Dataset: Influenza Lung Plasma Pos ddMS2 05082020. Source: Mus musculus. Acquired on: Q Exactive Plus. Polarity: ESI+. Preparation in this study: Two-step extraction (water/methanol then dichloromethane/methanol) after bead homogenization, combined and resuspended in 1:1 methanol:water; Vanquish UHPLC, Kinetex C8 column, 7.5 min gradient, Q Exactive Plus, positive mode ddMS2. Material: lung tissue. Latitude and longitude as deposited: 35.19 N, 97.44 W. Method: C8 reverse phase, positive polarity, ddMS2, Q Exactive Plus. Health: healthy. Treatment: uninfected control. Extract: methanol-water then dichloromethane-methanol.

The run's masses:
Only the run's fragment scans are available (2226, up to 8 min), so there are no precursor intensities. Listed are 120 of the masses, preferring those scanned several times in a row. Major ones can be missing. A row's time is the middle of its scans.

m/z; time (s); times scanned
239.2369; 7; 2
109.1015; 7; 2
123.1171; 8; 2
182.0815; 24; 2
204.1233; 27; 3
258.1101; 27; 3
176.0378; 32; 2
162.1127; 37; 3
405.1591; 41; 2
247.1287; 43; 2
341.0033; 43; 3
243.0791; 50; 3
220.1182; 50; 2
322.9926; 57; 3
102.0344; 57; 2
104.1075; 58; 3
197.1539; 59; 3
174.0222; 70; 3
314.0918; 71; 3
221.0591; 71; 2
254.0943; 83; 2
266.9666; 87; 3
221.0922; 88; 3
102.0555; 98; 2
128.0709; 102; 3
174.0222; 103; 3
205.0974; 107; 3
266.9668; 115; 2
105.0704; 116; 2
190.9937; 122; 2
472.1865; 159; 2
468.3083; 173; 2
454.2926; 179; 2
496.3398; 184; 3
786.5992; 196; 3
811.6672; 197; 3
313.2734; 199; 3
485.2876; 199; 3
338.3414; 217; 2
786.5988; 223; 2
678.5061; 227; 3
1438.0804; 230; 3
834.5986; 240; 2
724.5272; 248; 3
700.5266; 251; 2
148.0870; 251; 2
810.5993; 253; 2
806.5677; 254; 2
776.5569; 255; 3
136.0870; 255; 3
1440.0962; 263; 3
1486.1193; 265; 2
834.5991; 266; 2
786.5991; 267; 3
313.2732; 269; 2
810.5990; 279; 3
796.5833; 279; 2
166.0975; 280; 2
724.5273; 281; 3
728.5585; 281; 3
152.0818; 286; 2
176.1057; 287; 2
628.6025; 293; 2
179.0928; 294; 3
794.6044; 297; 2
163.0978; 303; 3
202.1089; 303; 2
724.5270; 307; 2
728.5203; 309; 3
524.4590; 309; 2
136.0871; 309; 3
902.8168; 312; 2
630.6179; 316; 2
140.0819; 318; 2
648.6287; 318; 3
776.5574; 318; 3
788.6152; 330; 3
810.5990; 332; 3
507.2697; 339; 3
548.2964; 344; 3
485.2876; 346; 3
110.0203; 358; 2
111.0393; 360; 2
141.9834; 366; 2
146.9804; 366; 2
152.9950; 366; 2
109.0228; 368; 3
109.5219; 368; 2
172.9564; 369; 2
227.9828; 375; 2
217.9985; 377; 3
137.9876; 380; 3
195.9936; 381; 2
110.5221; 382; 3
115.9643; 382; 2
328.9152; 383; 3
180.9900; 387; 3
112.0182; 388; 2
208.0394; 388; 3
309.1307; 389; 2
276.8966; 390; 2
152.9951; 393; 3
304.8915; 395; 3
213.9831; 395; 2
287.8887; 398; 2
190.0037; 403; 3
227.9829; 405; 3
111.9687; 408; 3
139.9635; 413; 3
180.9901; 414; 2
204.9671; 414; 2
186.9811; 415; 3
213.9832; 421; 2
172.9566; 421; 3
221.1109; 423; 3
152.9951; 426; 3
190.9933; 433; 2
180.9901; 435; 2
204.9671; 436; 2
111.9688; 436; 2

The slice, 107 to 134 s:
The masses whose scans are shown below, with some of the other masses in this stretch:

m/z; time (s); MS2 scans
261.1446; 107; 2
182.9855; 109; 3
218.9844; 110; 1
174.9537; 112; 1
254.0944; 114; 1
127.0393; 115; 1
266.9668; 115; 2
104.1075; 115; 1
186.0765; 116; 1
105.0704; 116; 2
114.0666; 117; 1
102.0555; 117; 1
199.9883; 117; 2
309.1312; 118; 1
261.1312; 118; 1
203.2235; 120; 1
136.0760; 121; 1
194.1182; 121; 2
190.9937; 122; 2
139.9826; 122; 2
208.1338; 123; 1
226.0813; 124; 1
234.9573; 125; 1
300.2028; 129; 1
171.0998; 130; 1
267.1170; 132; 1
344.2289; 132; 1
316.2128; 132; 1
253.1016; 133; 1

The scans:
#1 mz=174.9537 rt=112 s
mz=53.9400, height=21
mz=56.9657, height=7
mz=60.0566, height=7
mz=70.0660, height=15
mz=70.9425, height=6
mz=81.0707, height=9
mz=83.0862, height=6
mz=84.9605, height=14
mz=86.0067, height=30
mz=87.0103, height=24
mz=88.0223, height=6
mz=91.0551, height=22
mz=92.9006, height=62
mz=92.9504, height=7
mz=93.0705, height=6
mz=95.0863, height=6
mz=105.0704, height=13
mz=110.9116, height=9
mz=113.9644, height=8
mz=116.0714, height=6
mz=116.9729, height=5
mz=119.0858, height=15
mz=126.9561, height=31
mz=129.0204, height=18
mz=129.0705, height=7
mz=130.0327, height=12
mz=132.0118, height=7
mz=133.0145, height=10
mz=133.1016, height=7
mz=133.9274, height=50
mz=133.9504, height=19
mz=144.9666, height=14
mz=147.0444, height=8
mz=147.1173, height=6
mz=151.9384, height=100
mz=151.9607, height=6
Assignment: Likely inorganic or metal-containing ion. (p = 0.80)

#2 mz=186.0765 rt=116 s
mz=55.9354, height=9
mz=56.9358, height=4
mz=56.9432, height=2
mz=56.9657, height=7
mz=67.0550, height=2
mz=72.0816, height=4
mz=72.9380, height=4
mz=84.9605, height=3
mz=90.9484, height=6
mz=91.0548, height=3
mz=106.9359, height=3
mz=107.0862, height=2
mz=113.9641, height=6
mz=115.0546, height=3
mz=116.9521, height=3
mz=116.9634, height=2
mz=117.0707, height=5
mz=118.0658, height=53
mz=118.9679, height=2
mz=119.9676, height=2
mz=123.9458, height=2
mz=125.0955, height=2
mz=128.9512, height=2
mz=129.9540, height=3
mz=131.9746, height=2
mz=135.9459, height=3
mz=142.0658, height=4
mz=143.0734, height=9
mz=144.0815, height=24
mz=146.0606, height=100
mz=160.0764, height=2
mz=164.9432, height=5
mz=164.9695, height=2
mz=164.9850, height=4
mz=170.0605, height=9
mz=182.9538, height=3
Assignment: Tentative composition C8H12NO4+. This scan alone may not settle the call. Much of the strong signal is not assigned to this ion.

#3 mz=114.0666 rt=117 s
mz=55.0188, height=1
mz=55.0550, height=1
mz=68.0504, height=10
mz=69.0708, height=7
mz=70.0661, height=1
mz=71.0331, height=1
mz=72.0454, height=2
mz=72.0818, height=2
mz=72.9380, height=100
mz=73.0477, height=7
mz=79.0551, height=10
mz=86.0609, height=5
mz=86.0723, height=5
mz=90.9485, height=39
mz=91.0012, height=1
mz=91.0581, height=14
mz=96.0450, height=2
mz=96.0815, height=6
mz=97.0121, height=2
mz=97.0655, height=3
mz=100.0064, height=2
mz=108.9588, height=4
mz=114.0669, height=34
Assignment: Tentative composition C4H8N3O+. This scan alone may not settle the call.

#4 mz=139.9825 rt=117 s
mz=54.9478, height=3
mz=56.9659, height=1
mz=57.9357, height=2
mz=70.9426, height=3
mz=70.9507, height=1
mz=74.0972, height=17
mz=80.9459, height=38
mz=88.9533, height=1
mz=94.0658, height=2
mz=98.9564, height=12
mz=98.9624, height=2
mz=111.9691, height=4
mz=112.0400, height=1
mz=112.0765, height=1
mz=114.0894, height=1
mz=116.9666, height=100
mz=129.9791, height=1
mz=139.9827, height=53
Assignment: Likely inorganic or metal-containing ion. (p = 0.80)

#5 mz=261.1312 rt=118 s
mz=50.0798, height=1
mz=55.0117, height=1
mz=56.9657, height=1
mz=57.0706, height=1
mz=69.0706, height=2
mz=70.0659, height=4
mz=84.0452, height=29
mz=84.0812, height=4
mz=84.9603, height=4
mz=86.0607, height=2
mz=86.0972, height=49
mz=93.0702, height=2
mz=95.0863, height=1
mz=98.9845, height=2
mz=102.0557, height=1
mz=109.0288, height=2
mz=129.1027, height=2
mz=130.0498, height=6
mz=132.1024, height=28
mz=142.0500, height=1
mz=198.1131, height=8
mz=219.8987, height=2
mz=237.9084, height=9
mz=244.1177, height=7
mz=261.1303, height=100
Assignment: Likely inorganic or metal-containing ion. This scan alone may not settle the call. (p = 0.78)

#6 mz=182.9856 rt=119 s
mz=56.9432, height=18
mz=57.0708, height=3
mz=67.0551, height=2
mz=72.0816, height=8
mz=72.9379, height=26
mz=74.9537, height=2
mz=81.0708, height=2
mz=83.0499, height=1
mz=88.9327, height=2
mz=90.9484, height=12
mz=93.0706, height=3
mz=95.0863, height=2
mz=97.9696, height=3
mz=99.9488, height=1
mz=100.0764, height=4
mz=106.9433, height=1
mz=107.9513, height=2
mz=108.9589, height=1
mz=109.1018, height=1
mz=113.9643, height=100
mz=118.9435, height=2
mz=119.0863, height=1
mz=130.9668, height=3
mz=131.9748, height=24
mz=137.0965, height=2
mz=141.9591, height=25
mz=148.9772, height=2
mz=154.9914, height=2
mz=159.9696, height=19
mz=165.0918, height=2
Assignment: Likely inorganic or metal-containing ion. (p = 0.80)

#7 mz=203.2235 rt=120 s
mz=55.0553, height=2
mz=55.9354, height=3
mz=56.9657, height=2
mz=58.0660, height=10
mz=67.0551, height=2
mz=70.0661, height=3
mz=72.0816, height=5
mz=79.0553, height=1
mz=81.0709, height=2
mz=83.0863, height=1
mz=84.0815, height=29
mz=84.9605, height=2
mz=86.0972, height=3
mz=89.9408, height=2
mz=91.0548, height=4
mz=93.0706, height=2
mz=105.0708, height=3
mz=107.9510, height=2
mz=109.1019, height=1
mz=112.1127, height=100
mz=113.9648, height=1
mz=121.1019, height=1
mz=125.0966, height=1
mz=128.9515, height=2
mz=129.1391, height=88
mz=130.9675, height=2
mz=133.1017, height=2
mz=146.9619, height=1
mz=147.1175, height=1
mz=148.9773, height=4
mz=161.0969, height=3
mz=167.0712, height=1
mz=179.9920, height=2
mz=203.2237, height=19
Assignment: Ion formula C10H27N4+; adduct and structure open. (p = 1.00).
Peak assignments:
203.2237 C10H27N4+ precursor
129.1391 C7H17N2+ loss of C3H10N2
91.0548 C7H7+
84.0815 C5H10N+
72.0816 C4H10N+
58.0660 C3H8N+

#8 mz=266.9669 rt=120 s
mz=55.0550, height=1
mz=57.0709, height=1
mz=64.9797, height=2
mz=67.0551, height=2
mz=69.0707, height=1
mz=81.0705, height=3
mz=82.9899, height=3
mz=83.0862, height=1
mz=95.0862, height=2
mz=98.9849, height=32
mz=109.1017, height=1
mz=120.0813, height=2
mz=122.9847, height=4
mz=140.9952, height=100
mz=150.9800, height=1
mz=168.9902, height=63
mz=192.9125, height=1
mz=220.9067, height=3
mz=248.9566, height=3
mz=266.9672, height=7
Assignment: [M+H]+ of C3H8O10P2; best candidate, uncertain: 2,3-Bisphosphoglyceric acid, O=C(O)C(COP(=O)(O)O)OP(=O)(O)O. (p = 0.66).
Peak assignments:
266.9672 C3H9O10P2+ precursor
168.9902 C3H6O6P+ loss of H3PO4
140.9952 C2H6O5P+
122.9847 C2H4O4P+
98.9849 H4O4P+
Structure candidates for C3H8O10P2 [M+H]+, most likely first:
2,3-Bisphosphoglyceric acid, O=C(O)C(COP(=O)(O)O)OP(=O)(O)O, p=0.66
1,3-Bisphosphoglyceric acid, O=C(OP(=O)(O)O)C(O)COP(=O)(O)O, p=0.09
(1,2-dihydroxy-3-oxo-3-phosphonooxypropyl)phosphonic acid, O=C(OP(=O)(O)O)C(O)C(O)P(=O)(O)O, p=0.03
not listed, p=0.22

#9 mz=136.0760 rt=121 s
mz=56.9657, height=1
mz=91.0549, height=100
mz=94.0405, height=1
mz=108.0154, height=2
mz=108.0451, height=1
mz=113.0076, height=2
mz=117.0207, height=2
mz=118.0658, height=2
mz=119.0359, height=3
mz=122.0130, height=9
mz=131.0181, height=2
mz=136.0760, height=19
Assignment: Ion formula C8H10NO+; adduct and structure open. This scan alone may not settle the call. (p = 0.90).
Peak assignments:
136.0760 C8H10NO+ precursor
91.0549 C7H7+ loss of CH3NO

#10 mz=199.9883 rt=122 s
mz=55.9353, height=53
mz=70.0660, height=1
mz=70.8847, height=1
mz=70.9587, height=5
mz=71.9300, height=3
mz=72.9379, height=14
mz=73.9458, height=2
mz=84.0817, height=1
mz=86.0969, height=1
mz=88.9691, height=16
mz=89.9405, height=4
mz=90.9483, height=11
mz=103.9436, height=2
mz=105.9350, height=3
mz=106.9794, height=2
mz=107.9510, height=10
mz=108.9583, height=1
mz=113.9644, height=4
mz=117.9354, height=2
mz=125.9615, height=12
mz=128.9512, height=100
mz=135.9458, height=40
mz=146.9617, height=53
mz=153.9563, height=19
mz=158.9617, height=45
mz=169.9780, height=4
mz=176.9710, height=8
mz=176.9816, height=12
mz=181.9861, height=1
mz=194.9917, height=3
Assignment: Likely inorganic or metal-containing ion. (p = 0.80)

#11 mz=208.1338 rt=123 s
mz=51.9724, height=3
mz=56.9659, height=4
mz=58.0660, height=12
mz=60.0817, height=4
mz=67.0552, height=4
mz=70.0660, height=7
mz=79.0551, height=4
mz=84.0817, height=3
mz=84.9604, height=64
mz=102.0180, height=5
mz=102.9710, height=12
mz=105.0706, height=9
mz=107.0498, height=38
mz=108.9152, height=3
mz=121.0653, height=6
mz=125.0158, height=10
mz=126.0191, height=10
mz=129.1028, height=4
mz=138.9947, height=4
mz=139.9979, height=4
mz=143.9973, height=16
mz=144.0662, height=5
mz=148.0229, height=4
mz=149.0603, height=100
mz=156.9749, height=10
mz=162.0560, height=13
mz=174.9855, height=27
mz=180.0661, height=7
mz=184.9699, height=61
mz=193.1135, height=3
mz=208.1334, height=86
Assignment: Tentative composition C12H18NO2+. This scan alone may not settle the call.

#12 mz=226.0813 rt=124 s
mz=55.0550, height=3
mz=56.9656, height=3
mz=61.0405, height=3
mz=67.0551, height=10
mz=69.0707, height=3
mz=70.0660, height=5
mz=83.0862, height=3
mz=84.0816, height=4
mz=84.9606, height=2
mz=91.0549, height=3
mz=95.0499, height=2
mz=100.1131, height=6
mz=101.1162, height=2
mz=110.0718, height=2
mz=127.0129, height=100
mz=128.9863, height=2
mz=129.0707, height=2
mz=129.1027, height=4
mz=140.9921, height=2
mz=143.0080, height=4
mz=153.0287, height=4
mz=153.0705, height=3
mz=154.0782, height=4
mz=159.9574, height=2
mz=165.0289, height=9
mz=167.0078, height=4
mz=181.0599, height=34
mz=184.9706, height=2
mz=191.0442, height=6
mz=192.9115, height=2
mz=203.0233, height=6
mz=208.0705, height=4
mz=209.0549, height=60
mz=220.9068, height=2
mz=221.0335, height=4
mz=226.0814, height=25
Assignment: Losses from the precursor: CH3NO to 181.0599. By mass alone: 67.0551 C5H7+.

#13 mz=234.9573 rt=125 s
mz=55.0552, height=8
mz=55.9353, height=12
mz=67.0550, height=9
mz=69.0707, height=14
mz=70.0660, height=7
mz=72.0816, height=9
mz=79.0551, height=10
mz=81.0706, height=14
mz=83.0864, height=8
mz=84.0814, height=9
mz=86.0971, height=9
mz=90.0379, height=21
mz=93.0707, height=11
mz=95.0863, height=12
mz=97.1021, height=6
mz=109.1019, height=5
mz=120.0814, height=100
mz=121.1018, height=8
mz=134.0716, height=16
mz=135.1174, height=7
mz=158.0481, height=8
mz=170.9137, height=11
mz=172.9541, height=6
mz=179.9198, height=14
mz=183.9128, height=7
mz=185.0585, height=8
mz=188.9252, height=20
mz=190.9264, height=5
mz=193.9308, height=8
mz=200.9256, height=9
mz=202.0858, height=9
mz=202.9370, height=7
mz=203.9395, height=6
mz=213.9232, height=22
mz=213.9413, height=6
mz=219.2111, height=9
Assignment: Likely inorganic or metal-containing ion. This scan alone may not settle the call. (p = 0.77)

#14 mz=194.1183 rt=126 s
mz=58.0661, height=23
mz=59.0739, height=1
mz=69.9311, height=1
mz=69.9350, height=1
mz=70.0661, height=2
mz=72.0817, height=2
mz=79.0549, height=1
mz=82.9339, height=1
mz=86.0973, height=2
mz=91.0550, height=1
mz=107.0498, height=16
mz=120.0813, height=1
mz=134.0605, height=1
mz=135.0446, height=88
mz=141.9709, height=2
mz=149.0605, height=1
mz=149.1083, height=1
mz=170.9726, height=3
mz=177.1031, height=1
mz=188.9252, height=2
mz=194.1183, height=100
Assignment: Ion C11H16NO2+, likely [M]+ of C11H16NO2; structure open. (p = 0.87).
Peak assignments:
194.1183 C11H16NO2+ precursor
135.0446 C8H7O2+ loss of C3H9N
107.0498 C7H7O+ loss of C4H9NO
58.0661 C3H8N+
Structure candidates for C11H16NO2 [M]+, most likely first:
(4-carboxyphenyl)methyl-trimethylazanium, C[N+](C)(C)Cc1ccc(C(=O)O)cc1, p=0.57
(3-carboxyphenyl)methyl-trimethylazanium, C[N+](C)(C)Cc1cccc(C(=O)O)c1, p=0.06
not listed, p=0.37

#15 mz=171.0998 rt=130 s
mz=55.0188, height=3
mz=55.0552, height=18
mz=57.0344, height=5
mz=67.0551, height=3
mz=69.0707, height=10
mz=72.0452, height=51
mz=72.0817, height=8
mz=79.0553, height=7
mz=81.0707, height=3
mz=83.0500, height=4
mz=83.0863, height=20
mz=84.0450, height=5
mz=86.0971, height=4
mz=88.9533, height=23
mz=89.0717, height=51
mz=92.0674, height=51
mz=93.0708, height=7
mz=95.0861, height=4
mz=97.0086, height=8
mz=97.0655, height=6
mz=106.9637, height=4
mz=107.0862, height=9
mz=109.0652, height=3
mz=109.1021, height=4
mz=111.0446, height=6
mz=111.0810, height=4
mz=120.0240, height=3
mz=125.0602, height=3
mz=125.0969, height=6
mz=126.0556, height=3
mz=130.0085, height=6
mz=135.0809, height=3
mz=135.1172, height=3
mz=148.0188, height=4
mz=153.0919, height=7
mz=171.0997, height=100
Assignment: By mass alone: 126.0556 C6H8NO2+, 111.0446 C6H7O2+, 97.0655 C6H9O+.

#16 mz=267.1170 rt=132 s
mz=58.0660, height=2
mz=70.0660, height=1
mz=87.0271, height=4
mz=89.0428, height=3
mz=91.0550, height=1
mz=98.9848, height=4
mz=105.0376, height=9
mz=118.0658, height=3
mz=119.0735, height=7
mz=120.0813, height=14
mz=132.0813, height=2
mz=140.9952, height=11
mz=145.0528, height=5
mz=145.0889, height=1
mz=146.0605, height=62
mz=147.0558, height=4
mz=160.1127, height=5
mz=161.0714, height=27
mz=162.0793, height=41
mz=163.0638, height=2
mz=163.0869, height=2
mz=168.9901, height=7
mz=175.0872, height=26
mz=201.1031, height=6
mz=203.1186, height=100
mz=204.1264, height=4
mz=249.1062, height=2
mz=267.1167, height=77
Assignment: By mass alone: 120.0813 C8H10N+. Tentative formulas, best first: C13H19N2O2S+ 0.47.

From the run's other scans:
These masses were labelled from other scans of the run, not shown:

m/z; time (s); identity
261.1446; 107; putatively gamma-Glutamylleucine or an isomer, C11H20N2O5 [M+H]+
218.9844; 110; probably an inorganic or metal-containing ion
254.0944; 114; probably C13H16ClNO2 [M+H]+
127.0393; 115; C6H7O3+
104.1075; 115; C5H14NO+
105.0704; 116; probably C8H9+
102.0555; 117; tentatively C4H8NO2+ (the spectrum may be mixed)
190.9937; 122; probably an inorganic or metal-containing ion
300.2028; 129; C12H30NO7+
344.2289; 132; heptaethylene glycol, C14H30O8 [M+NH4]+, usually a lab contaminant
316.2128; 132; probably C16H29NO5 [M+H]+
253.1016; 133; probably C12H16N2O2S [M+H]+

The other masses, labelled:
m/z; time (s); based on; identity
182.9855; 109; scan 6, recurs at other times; probably an inorganic or metal-containing ion (perhaps background, or a peak's tail)
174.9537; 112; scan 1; probably an inorganic or metal-containing ion
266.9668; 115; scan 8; tentatively 2,3-Bisphosphoglyceric acid, C3H8O10P2 [M+H]+
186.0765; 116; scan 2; tentatively C8H12NO4+ (the spectrum may be mixed)
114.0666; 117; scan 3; tentatively C4H8N3O+
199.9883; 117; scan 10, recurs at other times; probably an inorganic or metal-containing ion (perhaps background, or a peak's tail)
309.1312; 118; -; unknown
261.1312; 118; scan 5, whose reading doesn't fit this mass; unknown
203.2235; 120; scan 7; C10H27N4+
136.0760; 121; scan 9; probably C8H10NO+
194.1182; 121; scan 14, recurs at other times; probably C11H16NO2 [M]+ (perhaps background, or a peak's tail)
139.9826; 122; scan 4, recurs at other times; probably an inorganic or metal-containing ion (perhaps background, or a peak's tail)
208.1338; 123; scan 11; tentatively C12H18NO2+
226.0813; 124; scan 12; unknown
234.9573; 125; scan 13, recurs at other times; probably an inorganic or metal-containing ion (perhaps background, or a peak's tail)
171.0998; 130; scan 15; unknown
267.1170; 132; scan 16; unknown